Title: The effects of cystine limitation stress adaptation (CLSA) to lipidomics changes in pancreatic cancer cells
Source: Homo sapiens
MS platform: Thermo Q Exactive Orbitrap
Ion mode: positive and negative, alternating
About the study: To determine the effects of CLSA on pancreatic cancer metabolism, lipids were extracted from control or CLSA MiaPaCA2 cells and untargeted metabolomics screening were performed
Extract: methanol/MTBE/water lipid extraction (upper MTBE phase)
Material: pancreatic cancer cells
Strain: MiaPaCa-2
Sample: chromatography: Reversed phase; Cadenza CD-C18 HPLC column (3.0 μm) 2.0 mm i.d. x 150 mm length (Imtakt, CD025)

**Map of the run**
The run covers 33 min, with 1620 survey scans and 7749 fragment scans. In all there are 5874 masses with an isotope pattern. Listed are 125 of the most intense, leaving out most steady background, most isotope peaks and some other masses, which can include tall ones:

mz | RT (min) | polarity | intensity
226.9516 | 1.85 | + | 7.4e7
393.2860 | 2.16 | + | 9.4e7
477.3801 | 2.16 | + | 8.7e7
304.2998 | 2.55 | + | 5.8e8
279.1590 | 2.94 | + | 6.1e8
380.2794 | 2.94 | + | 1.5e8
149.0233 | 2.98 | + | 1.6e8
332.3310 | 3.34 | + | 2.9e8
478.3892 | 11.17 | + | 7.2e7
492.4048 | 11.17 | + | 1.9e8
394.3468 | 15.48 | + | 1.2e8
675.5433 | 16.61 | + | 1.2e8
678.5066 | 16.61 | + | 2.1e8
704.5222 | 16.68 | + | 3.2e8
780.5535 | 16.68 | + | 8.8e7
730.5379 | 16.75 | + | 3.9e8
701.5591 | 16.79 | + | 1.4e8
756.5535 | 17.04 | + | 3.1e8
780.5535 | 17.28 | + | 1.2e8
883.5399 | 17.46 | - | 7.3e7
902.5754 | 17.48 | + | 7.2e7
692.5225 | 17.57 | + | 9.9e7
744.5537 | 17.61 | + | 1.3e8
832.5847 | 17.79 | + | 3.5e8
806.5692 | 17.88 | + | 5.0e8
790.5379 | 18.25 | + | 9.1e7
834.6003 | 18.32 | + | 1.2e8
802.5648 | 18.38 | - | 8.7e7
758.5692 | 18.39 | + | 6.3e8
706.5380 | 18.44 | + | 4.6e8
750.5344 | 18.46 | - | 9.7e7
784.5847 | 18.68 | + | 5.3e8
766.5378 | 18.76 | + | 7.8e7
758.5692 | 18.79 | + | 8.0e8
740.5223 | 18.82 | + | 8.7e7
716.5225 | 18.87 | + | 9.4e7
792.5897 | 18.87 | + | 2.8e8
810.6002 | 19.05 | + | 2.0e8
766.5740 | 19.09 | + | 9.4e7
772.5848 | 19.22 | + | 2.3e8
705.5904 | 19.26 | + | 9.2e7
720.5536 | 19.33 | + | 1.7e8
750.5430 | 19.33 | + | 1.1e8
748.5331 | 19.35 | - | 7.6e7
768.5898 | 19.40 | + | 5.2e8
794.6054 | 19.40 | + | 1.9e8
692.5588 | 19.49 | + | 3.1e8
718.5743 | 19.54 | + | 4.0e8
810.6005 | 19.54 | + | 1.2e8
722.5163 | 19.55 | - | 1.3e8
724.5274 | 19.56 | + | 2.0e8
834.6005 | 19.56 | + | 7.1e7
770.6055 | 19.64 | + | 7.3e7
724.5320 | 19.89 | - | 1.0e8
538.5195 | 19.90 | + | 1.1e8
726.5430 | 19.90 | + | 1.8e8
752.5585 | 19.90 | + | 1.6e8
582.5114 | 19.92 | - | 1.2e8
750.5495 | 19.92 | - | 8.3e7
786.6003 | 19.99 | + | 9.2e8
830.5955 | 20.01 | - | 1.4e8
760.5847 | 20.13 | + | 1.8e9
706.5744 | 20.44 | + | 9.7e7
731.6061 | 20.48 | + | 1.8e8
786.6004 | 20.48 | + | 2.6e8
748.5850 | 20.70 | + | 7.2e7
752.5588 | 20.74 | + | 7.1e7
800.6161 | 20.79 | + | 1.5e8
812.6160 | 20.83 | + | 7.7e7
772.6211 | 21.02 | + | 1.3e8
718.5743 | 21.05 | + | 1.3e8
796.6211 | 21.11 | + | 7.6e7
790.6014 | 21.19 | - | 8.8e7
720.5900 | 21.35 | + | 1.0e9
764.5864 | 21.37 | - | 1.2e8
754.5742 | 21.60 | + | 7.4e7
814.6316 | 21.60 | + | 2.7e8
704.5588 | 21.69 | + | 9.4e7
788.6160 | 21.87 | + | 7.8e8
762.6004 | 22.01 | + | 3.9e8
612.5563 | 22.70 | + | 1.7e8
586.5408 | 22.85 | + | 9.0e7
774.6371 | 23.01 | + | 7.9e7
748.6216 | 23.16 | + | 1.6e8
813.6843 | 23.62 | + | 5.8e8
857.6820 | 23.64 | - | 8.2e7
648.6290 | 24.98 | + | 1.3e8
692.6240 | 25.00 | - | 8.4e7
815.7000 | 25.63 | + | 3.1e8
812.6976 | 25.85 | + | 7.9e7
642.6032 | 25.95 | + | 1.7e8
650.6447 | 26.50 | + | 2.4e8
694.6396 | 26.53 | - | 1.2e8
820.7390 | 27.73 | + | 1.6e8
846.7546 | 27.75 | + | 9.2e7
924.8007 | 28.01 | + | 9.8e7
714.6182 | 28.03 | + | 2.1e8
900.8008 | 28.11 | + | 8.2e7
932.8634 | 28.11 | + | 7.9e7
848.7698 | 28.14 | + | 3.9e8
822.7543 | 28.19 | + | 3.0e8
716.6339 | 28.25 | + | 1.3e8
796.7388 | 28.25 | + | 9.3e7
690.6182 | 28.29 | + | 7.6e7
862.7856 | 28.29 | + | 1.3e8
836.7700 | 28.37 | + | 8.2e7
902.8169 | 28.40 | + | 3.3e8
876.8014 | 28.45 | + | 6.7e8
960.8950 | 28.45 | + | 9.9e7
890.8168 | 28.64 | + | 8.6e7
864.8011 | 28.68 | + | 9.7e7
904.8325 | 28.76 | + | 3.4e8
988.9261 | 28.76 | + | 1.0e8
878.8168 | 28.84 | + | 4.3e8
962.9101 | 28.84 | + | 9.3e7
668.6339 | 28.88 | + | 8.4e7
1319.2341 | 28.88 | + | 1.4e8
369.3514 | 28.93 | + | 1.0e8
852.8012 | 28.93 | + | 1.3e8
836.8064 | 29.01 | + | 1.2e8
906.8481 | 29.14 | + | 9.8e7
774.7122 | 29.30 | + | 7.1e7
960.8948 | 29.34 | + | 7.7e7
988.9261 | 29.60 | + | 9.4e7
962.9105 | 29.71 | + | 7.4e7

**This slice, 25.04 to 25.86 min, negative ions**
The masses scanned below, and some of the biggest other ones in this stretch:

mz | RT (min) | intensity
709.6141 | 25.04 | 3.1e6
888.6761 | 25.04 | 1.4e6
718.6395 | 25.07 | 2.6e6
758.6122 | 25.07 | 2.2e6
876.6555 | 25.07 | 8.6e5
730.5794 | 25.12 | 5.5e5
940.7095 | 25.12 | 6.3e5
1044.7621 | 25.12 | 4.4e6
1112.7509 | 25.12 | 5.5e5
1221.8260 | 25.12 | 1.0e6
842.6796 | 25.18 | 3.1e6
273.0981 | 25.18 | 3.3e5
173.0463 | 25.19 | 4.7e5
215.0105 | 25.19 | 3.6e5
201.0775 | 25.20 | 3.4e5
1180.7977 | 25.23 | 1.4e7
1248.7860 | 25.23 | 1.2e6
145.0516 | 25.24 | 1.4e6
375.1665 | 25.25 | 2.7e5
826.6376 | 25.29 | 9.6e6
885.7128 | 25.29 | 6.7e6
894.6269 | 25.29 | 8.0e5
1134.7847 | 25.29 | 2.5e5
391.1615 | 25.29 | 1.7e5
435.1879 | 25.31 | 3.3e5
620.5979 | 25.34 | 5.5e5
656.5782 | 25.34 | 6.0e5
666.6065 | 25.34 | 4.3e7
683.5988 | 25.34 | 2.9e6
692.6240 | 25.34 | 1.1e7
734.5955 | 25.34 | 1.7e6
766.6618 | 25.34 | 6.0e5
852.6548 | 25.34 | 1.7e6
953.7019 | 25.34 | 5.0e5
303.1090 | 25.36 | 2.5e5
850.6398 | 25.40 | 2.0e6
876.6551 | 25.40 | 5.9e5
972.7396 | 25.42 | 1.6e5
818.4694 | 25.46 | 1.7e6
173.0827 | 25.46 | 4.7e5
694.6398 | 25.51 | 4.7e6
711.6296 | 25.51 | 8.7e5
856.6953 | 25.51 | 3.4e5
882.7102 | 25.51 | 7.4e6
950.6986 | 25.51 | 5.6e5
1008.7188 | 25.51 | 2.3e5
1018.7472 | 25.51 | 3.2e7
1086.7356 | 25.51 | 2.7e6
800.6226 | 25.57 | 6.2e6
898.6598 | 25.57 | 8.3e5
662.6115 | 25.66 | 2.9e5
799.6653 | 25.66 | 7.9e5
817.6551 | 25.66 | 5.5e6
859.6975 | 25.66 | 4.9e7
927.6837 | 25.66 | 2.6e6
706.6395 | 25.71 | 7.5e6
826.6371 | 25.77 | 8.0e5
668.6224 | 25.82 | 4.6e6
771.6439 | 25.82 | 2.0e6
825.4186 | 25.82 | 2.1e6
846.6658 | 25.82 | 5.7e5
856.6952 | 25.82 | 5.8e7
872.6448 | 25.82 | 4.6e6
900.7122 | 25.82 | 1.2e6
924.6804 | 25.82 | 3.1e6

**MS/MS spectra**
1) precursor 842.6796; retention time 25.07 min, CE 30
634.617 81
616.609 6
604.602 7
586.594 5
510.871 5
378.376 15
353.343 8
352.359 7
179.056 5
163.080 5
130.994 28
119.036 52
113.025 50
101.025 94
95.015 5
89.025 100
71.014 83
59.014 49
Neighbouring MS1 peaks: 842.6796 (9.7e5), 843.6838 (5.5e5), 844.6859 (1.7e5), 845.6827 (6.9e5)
By mass alone: 89.025 C3H5O3-, 71.014 C3H3O2-, 59.014 C2H3O2-.

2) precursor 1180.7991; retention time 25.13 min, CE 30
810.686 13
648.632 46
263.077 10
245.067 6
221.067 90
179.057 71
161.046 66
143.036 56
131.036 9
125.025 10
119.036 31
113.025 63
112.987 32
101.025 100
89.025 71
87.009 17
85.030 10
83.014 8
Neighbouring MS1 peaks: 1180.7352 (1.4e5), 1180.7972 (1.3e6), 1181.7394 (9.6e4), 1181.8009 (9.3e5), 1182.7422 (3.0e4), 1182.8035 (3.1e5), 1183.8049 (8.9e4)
Likely formula C60H113NO18 ([M+HCOO]-, ion C61H114NO20-).
Assigned peaks:
- 810.686 C48H92NO8-
- 263.077 C10H15O8-
- 245.067 C10H13O7-
- 221.067 C8H13O7-
- 179.057 C6H11O6-
- 161.046 C6H9O5-
- 143.036 C6H7O4-
- 131.036 C5H7O4-
- 125.025 C6H5O3-
- 119.036 C4H7O4-
- 113.025 C5H5O3-
- 101.025 C4H5O3-
- 89.025 C3H5O3-
- 87.009 C3H3O3-
- 85.030 C4H5O2-
- 83.014 C4H3O2-
Possible structures for C60H113NO18 [M+HCOO]- (probability):
- CCCCCCCCCCCCCC=CC(O)C(COC1OC(CO)C(OC2OC(CO)C(OC3OC(CO)C(O)C(O)C3O)C(O)C2O)C(O)C1O)NC(=O)CCCCCCCCCCCCCCCCCCCCCCC, p=0.07
- CCCCCCCCCCCCCC=CC(O)C(COC1OC(CO)C(O)C(OC2OC(CO)C(O)C(O)C2O)C1OC1OC(CO)C(O)C(O)C1O)NC(=O)CCCCCCCCCCCCCCCCCCCCCCC, p=0.06
- CCCCCCCCCCCCCC=CC(O)C(COC1OC(COC2OC(CO)C(OC3OC(CO)C(O)C(O)C3O)C(O)C2O)C(O)C(O)C1O)NC(=O)CCCCCCCCCCCCCCCCCCCCCCC, p=0.05
- other, p=0.82

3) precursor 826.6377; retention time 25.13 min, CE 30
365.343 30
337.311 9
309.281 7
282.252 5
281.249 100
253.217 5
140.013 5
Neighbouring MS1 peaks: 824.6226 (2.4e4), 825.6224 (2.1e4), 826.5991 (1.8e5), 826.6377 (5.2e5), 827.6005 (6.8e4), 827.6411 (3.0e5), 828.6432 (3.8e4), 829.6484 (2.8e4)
Fragments are those of a phosphatidylethanolamine. Mass fits PE 18:1_24:1, C47H90NO8P, as [M-H]-.
Assigned peaks:
- 365.343 C24H45O2-
- 337.311 C22H41O2-
- 309.281 C20H37O2-
- 281.249 C18H33O2-
- 253.217 C16H29O2-
- 140.013 C2H7NO4P-

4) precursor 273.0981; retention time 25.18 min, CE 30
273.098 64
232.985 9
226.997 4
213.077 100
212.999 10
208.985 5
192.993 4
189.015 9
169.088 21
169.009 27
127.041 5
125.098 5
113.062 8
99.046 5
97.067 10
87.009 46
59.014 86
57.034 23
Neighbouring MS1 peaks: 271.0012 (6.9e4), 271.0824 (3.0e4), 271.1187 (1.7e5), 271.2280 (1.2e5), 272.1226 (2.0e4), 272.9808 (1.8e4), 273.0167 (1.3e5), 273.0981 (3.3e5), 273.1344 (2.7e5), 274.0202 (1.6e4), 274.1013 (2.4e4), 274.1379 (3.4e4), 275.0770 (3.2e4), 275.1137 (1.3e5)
The ion is C12H17O7-.
Assigned peaks:
- 273.098 precursor
- 213.077 C10H13O5- (loss of C2H4O2)
- 169.088 C9H13O3-
- 127.041 C6H7O3-
- 125.098 C8H13O-
- 113.062 C6H9O2-
- 99.046 C5H7O2-
- 97.067 C6H9O-
- 87.009 C3H3O3-
- 59.014 C2H3O2-
- 57.034 C3H5O-

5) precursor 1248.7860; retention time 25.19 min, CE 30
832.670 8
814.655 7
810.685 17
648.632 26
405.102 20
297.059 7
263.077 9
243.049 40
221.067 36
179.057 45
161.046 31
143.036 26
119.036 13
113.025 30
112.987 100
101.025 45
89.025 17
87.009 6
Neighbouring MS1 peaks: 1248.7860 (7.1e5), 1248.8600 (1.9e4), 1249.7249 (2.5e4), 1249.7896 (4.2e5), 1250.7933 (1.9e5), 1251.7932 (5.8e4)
Comes out with scan 2, and the two masses fit one molecule, C60H113NO18, as [M+HCOO]- there and [M+HCOO+HCOONa]- here. So this ion is probably C62H115NNaO22-.
Assigned peaks:
- 832.670 C50H90NO8-
- 810.685 C48H92NO8-
- 405.102 C14H22NaO12-
- 297.059 C11H14NaO8-
- 263.077 C10H15O8-
- 243.049 C8H12NaO7-
- 221.067 C8H13O7-
- 179.057 C6H11O6-
- 161.046 C6H9O5-
- 143.036 C6H7O4-
- 119.036 C4H7O4-
- 113.025 C5H5O3-
- 101.025 C4H5O3-
- 89.025 C3H5O3-
- 87.009 C3H3O3-

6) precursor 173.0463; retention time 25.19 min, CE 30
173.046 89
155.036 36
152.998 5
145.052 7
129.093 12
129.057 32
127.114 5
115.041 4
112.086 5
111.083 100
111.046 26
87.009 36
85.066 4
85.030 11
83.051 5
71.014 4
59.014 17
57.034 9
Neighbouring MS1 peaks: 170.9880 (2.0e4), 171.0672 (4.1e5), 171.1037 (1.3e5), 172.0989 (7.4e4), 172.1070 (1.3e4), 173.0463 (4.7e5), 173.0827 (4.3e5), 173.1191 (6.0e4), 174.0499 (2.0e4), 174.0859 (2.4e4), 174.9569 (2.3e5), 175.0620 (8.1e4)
The ion is C7H9O5-. The spectrum may be mixed.
Assigned peaks:
- 173.046 precursor
- 155.036 C7H7O4- (loss of H2O)
- 145.052 C6H9O4- (loss of CO)
- 129.057 C6H9O3- (loss of CO2)
- 111.046 C6H7O2- (loss of CH2O3)
- 87.009 C3H3O3- (loss of C4H6O2)
- 85.066 C5H9O- (loss of C2O4)
- 85.030 C4H5O2- (loss of C3H4O3)
- 83.051 C5H7O- (loss of C2H2O4)
- 71.014 C3H3O2-
- 59.014 C2H3O2-
- 57.034 C3H5O-

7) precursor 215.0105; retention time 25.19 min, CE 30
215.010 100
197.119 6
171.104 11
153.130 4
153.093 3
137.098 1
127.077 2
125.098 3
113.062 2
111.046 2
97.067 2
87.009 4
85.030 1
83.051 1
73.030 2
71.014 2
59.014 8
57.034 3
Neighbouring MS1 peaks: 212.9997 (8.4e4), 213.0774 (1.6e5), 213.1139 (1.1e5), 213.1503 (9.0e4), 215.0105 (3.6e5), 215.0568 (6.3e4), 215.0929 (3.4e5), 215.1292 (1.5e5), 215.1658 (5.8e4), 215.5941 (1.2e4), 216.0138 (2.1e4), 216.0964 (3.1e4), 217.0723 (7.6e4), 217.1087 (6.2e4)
By mass alone: 87.009 C3H3O3-, 85.030 C4H5O2-, 83.051 C5H7O-, 73.030 C3H5O2-, 71.014 C3H3O2-, 59.014 C2H3O2-, 57.034 C3H5O-. The spectrum may be mixed.

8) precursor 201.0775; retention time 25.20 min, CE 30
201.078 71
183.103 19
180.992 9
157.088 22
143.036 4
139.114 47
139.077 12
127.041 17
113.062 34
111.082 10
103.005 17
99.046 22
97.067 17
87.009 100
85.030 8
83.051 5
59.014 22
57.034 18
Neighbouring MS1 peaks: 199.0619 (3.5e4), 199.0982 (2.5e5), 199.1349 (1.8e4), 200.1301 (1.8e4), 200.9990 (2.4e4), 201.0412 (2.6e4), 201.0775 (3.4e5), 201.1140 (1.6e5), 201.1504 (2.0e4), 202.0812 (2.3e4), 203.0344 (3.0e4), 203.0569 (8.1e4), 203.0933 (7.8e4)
Best ion formula, uncertain: C9H13O5-.
Assigned peaks:
- 201.078 precursor
- 157.088 C8H13O3- (loss of CO2)
- 139.077 C8H11O2- (loss of CH2O3)
- 127.041 C6H7O3- (loss of C3H6O2)
- 113.062 C6H9O2- (loss of C3H4O3)
- 111.082 C7H11O- (loss of C2H2O4)
- 103.005 C3H3O4- (loss of C6H10O)
- 99.046 C5H7O2-
- 97.067 C6H9O-
- 87.009 C3H3O3-
- 85.030 C4H5O2-
- 83.051 C5H7O-
- 59.014 C2H3O2-
- 57.034 C3H5O-

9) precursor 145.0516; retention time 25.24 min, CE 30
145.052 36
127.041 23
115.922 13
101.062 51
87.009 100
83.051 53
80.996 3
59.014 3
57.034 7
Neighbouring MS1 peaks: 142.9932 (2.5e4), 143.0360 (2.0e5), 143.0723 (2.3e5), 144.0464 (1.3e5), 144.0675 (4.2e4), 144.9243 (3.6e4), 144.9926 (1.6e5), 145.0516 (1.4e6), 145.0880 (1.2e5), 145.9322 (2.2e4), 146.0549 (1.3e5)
Best ion formula, uncertain: C6H9O4-.
Assigned peaks:
- 145.052 precursor
- 127.041 C6H7O3- (loss of H2O)
- 101.062 C5H9O2- (loss of CO2)
- 87.009 C3H3O3- (loss of C3H6O)
- 83.051 C5H7O- (loss of CH2O3)
- 57.034 C3H5O- (loss of C3H4O3)

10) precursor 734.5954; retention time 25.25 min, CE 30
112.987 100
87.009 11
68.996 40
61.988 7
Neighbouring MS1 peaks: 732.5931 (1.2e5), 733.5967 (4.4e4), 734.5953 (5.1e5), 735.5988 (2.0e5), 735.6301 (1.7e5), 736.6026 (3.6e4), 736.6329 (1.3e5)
Best ion formula, uncertain: C42H81NNaO7-. This ion alone may not settle the call.
Assigned peaks:
- 112.987 C2H2NaO4-
- 87.009 C3H3O3-
- 68.996 CH2NaO2-

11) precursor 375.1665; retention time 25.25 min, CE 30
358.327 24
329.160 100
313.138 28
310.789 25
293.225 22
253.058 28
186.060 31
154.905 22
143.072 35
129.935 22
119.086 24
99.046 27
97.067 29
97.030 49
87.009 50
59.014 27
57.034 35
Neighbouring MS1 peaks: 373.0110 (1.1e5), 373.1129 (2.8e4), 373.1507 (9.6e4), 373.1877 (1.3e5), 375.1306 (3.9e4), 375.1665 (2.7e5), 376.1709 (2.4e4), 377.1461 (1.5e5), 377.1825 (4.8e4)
Best ion formula, uncertain: C17H27O9-.
Assigned peaks:
- 329.160 C16H25O7- (loss of CH2O2)
- 143.072 C7H11O3-
- 119.086 C9H11-
- 99.046 C5H7O2-
- 97.067 C6H9O-
- 97.030 C5H5O2-
- 87.009 C3H3O3-
- 59.014 C2H3O2-
- 57.034 C3H5O-

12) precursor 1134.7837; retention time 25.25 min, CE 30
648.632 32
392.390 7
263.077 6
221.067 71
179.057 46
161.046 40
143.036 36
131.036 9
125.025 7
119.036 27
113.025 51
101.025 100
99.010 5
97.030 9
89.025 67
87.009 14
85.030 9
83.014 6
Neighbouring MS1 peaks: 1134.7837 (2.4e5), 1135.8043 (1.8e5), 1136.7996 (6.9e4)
Likely formula C60H113NO18 ([M-H]-, ion C60H112NO18-). Likely class: Sphingolipids.
Assigned peaks:
- 648.632 C42H82NO3-
- 392.390 C26H50NO-
- 263.077 C10H15O8-
- 221.067 C8H13O7-
- 179.057 C6H11O6-
- 161.046 C6H9O5-
- 143.036 C6H7O4-
- 131.036 C5H7O4-
- 125.025 C6H5O3-
- 119.036 C4H7O4-
- 113.025 C5H5O3-
- 101.025 C4H5O3-
- 99.010 C4H3O3-
- 97.030 C5H5O2-
- 89.025 C3H5O3-
- 87.009 C3H3O3-
- 85.030 C4H5O2-
- 83.014 C4H3O2-
Possible structures for C60H113NO18 [M-H]- (probability):
- CCCCCCCCCCCCCC=CC(O)C(COC1OC(CO)C(OC2OC(CO)C(OC3OC(CO)C(O)C(O)C3O)C(O)C2O)C(O)C1O)NC(=O)CCCCCCCCCCCCCCCCCCCCCCC, p=0.05
- CCCCCCCCCCCCCC=CC(O)C(COC1OC(CO)C(O)C(OC2OC(CO)C(O)C(O)C2O)C1OC1OC(CO)C(O)C(O)C1O)NC(=O)CCCCCCCCCCCCCCCCCCCCCCC, p=0.04
- CCCCCCCCCCCCCC=CC(O)C(COC1OC(COC2OC(CO)C(OC3OC(CO)C(O)C(O)C3O)C(O)C2O)C(O)C(O)C1O)NC(=O)CCCCCCCCCCCCCCCCCCCCCCC, p=0.03
- other, p=0.88

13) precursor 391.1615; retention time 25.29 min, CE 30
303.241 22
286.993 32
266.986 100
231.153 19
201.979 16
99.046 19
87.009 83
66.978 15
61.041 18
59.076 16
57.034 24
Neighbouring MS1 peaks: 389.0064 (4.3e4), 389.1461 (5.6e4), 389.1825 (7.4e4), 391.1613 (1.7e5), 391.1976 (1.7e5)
By mass alone: 87.009 C3H3O3-, 57.034 C3H5O-.

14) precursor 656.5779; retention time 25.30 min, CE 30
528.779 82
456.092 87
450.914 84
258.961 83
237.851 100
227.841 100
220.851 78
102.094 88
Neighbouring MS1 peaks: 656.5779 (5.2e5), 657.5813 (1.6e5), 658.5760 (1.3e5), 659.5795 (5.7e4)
Reads as inorganic or metal-containing ion.

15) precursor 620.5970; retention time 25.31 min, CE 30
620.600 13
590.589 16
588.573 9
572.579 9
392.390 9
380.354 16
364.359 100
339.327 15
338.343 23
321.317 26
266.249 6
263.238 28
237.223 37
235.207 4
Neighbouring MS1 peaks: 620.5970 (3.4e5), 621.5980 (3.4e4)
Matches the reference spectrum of Cer 40:1;O2: C40H79NO3, ion [M-H]-.
Assigned peaks:
- 620.600 precursor
- 590.589 C39H76NO2- (loss of CH2O)
- 588.573 C39H74NO2- (loss of CH4O)
- 572.579 C39H74NO- (loss of CH4O2)
- 392.390 C26H50NO-
- 380.354 C24H46NO2-
- 364.359 C24H46NO-
- 339.327 C22H43O2-
- 338.343 C22H44NO-
- 321.317 C22H41O-
- 266.249 C17H32NO-
- 263.238 C18H31O-
- 237.223 C16H29O-
- 235.207 C16H27O-

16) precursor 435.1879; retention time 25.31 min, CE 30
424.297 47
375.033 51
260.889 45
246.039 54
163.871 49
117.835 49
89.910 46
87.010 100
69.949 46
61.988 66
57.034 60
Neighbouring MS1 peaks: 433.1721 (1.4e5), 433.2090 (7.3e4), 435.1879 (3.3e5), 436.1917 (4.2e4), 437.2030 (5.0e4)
Best ion formula, uncertain: C19H31O11-. This ion alone may not settle the call. Some main peaks are unassigned, so the spectrum may be mixed.

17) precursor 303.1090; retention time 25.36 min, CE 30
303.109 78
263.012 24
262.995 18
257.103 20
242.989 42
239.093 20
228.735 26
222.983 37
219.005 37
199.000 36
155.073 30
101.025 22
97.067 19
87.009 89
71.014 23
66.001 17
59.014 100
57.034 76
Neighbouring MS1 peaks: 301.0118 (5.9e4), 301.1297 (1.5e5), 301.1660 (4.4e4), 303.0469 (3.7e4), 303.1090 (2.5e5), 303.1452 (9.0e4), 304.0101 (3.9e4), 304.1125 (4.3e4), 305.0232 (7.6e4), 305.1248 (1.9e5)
Losses from the precursor: CH2O2 to 257.103, CH2O2 + H2O to 239.093. Formula candidates: C13H19O8-, score 0.66; C14H15N4O4-, score 0.10. Assuming C13H19O8-: assigned product ions: 257.103 C12H17O6-, 239.093 C12H15O5-, 101.025 C4H5O3-, 97.067 C6H9O-, 87.009 C3H3O3-, 71.014 C3H3O2-, 59.014 C2H3O2-, 57.034 C3H5O-.

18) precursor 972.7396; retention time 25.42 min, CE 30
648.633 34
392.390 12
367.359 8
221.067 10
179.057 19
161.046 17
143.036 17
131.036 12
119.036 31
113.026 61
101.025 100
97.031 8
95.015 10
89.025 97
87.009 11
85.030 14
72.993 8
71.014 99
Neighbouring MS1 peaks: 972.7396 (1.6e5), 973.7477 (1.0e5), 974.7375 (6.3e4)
Likely formula C54H103NO13 ([M-H]-, ion C54H102NO13-).
Assigned peaks:
- 648.633 C42H82NO3-
- 392.390 C26H50NO-
- 367.359 C24H47O2-
- 221.067 C8H13O7-
- 179.057 C6H11O6-
- 161.046 C6H9O5-
- 143.036 C6H7O4-
- 131.036 C5H7O4-
- 119.036 C4H7O4-
- 101.025 C4H5O3-
- 95.015 C5H3O2-
- 89.025 C3H5O3-
- 87.009 C3H3O3-
- 85.030 C4H5O2-
- 72.993 C2HO3-
- 71.014 C3H3O2-

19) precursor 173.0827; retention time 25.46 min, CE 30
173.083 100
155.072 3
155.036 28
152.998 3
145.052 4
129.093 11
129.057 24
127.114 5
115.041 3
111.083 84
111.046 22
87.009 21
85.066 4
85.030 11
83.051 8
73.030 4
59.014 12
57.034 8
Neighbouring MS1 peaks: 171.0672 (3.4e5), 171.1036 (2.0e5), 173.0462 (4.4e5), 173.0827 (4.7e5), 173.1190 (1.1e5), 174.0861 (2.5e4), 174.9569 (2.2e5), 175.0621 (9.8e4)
The ion is C8H13O4-.
Assigned peaks:
- 173.083 precursor
- 145.052 C6H9O4- (loss of C2H4)
- 129.093 C7H13O2- (loss of CO2)
- 129.057 C6H9O3- (loss of C2H4O)
- 111.083 C7H11O- (loss of CH2O3)
- 111.046 C6H7O2- (loss of C2H6O2)
- 87.009 C3H3O3- (loss of C5H10O)
- 85.066 C5H9O- (loss of C3H4O3)
- 85.030 C4H5O2- (loss of C4H8O2)
- 83.051 C5H7O- (loss of C3H6O3)
- 73.030 C3H5O2-
- 59.014 C2H3O2-
- 57.034 C3H5O-

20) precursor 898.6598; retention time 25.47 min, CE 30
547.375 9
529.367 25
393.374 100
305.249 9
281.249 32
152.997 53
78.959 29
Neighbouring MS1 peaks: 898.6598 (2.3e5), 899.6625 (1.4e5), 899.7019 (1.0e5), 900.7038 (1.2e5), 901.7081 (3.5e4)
Best ion formula, uncertain: C50H93NO10P-.
Assigned peaks:
- 547.375 C29H56O7P-
- 529.367 C29H54O6P-
- 393.374 C26H49O2-
- 305.249 C20H33O2-
- 281.249 C18H33O2-
- 152.997 C3H6O5P-
- 78.959 O3P-

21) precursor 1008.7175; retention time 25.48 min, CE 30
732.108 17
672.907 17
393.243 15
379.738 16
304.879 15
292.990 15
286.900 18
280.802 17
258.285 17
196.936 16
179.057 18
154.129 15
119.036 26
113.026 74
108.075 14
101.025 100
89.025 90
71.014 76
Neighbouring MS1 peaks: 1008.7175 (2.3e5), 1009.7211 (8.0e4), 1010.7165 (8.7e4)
By mass alone: 119.036 C5H3N4-, 89.025 C3H5O3-, 71.014 C3H3O2-.

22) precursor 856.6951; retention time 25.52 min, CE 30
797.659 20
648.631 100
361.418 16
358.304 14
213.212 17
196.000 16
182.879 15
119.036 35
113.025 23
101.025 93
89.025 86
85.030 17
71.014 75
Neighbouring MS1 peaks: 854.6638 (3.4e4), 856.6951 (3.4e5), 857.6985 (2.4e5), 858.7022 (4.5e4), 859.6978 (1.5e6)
By mass alone: 89.025 C3H5O3-, 85.030 C4H5O2-, 71.014 C3H3O2-.

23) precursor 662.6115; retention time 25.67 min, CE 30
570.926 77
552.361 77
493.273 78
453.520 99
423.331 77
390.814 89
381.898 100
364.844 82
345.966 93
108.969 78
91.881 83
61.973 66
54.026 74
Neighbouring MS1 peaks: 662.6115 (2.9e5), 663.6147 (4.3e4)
Reads as inorganic or metal-containing ion.

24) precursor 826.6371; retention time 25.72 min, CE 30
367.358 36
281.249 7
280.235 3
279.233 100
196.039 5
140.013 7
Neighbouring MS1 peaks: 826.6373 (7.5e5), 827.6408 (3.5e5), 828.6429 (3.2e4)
Level 3: PE 18:2_24:0 | C47H90NO8P | [M-H]-.
Assigned peaks:
- 367.358 C24H47O2-
- 281.249 C18H33O2-
- 279.233 C18H31O2-
- 196.039 C5H11NO5P-
- 140.013 C2H7NO4P-

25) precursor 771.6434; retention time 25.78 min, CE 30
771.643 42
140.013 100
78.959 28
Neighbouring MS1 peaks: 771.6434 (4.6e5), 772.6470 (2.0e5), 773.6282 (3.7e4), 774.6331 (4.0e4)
Best ion formula, uncertain: C44H88N2O6P-.
Assigned peaks:
- 771.643 precursor
- 140.013 C2H7NO4P-
- 78.959 O3P-

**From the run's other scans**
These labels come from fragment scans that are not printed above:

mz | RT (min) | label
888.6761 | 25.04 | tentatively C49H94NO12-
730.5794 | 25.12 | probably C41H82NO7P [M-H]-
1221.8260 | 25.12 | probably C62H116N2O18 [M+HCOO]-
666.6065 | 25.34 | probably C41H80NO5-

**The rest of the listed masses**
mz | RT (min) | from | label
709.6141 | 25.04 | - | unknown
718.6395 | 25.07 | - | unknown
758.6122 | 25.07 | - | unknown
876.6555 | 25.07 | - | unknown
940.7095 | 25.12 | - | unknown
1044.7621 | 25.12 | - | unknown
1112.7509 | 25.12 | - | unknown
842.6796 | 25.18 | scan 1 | unknown
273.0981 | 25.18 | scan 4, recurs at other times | C12H17O7- (perhaps background, or a peak's tail)
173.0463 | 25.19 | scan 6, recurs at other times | C7H9O5- (the spectrum may be mixed) (perhaps background, or a peak's tail)
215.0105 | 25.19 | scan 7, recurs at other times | unknown (perhaps background, or a peak's tail)
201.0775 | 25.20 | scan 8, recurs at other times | tentatively C9H13O5- (perhaps background, or a peak's tail)
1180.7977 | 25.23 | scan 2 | probably C60H113NO18 [M+HCOO]-
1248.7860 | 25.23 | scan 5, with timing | probably [M+HCOO+HCOONa]- of the molecule that gives 1180.7977 (C60H113NO18)
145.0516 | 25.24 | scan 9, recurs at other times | tentatively C6H9O4- (perhaps background, or a peak's tail)
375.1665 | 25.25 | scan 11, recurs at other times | tentatively C17H27O9- (perhaps background, or a peak's tail)
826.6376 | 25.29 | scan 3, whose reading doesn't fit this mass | unknown
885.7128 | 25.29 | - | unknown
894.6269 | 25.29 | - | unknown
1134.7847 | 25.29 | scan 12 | probably C60H113NO18 [M-H]-
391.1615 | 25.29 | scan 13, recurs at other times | unknown (perhaps background, or a peak's tail)
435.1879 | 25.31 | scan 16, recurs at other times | tentatively C19H31O11- (the spectrum may be mixed) (perhaps background, or a peak's tail)
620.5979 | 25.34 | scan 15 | putatively Cer 40:1;O2, C40H79NO3 [M-H]-
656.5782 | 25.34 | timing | probably [M+Cl]- of the molecule that gives 666.6065 (C40H79NO3)
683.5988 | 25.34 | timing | probably [M+NO3]- of the molecule that gives 666.6065 (C40H79NO3)
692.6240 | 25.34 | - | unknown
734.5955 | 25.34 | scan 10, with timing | probably [M+HCOO+HCOONa]- of the molecule that gives 666.6065 (C40H79NO3)
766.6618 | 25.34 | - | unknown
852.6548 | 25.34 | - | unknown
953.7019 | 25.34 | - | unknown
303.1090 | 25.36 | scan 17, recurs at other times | unknown (perhaps background, or a peak's tail)
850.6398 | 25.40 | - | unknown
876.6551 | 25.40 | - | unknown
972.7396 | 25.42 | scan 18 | probably C54H103NO13 [M-H]-
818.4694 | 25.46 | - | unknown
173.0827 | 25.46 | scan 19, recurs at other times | C8H13O4- (perhaps background, or a peak's tail)
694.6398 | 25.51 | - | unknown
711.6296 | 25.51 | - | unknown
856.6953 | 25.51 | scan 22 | unknown
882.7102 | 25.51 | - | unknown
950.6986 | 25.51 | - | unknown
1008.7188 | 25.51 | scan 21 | unknown
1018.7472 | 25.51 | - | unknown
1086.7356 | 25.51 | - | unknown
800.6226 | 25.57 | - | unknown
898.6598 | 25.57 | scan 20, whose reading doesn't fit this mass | unknown
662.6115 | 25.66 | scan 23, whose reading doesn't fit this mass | unknown
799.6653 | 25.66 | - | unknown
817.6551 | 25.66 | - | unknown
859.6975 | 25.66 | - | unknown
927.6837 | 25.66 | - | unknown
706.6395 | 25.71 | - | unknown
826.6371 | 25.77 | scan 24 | PE 18:2_24:0, C47H90NO8P [M-H]-
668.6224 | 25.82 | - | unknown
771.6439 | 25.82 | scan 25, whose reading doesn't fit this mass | unknown
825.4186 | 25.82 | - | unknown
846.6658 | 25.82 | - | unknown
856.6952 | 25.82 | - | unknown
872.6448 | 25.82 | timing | probably [M+HCOO]- of the molecule that gives 826.6371 (PE 18:2_24:0)
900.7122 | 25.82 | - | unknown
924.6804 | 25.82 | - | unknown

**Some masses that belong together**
- At 25.23 min, 2 masses probably come from one molecule, C60H113NO18: 1180.7977 [M+HCOO]- and 1248.7860 [M+HCOO+HCOONa]-.
- At 25.34 min, 4 masses probably come from one molecule, C40H79NO3: 666.6065 [M+HCOO]-, 656.5782 [M+Cl]-, 683.5988 [M+NO3]- and 734.5955 [M+HCOO+HCOONa]-.
- At 25.77 min, 2 masses probably come from one molecule, PE 18:2_24:0 (C47H90NO8P): 826.6371 [M-H]- and 872.6448 [M+HCOO]-.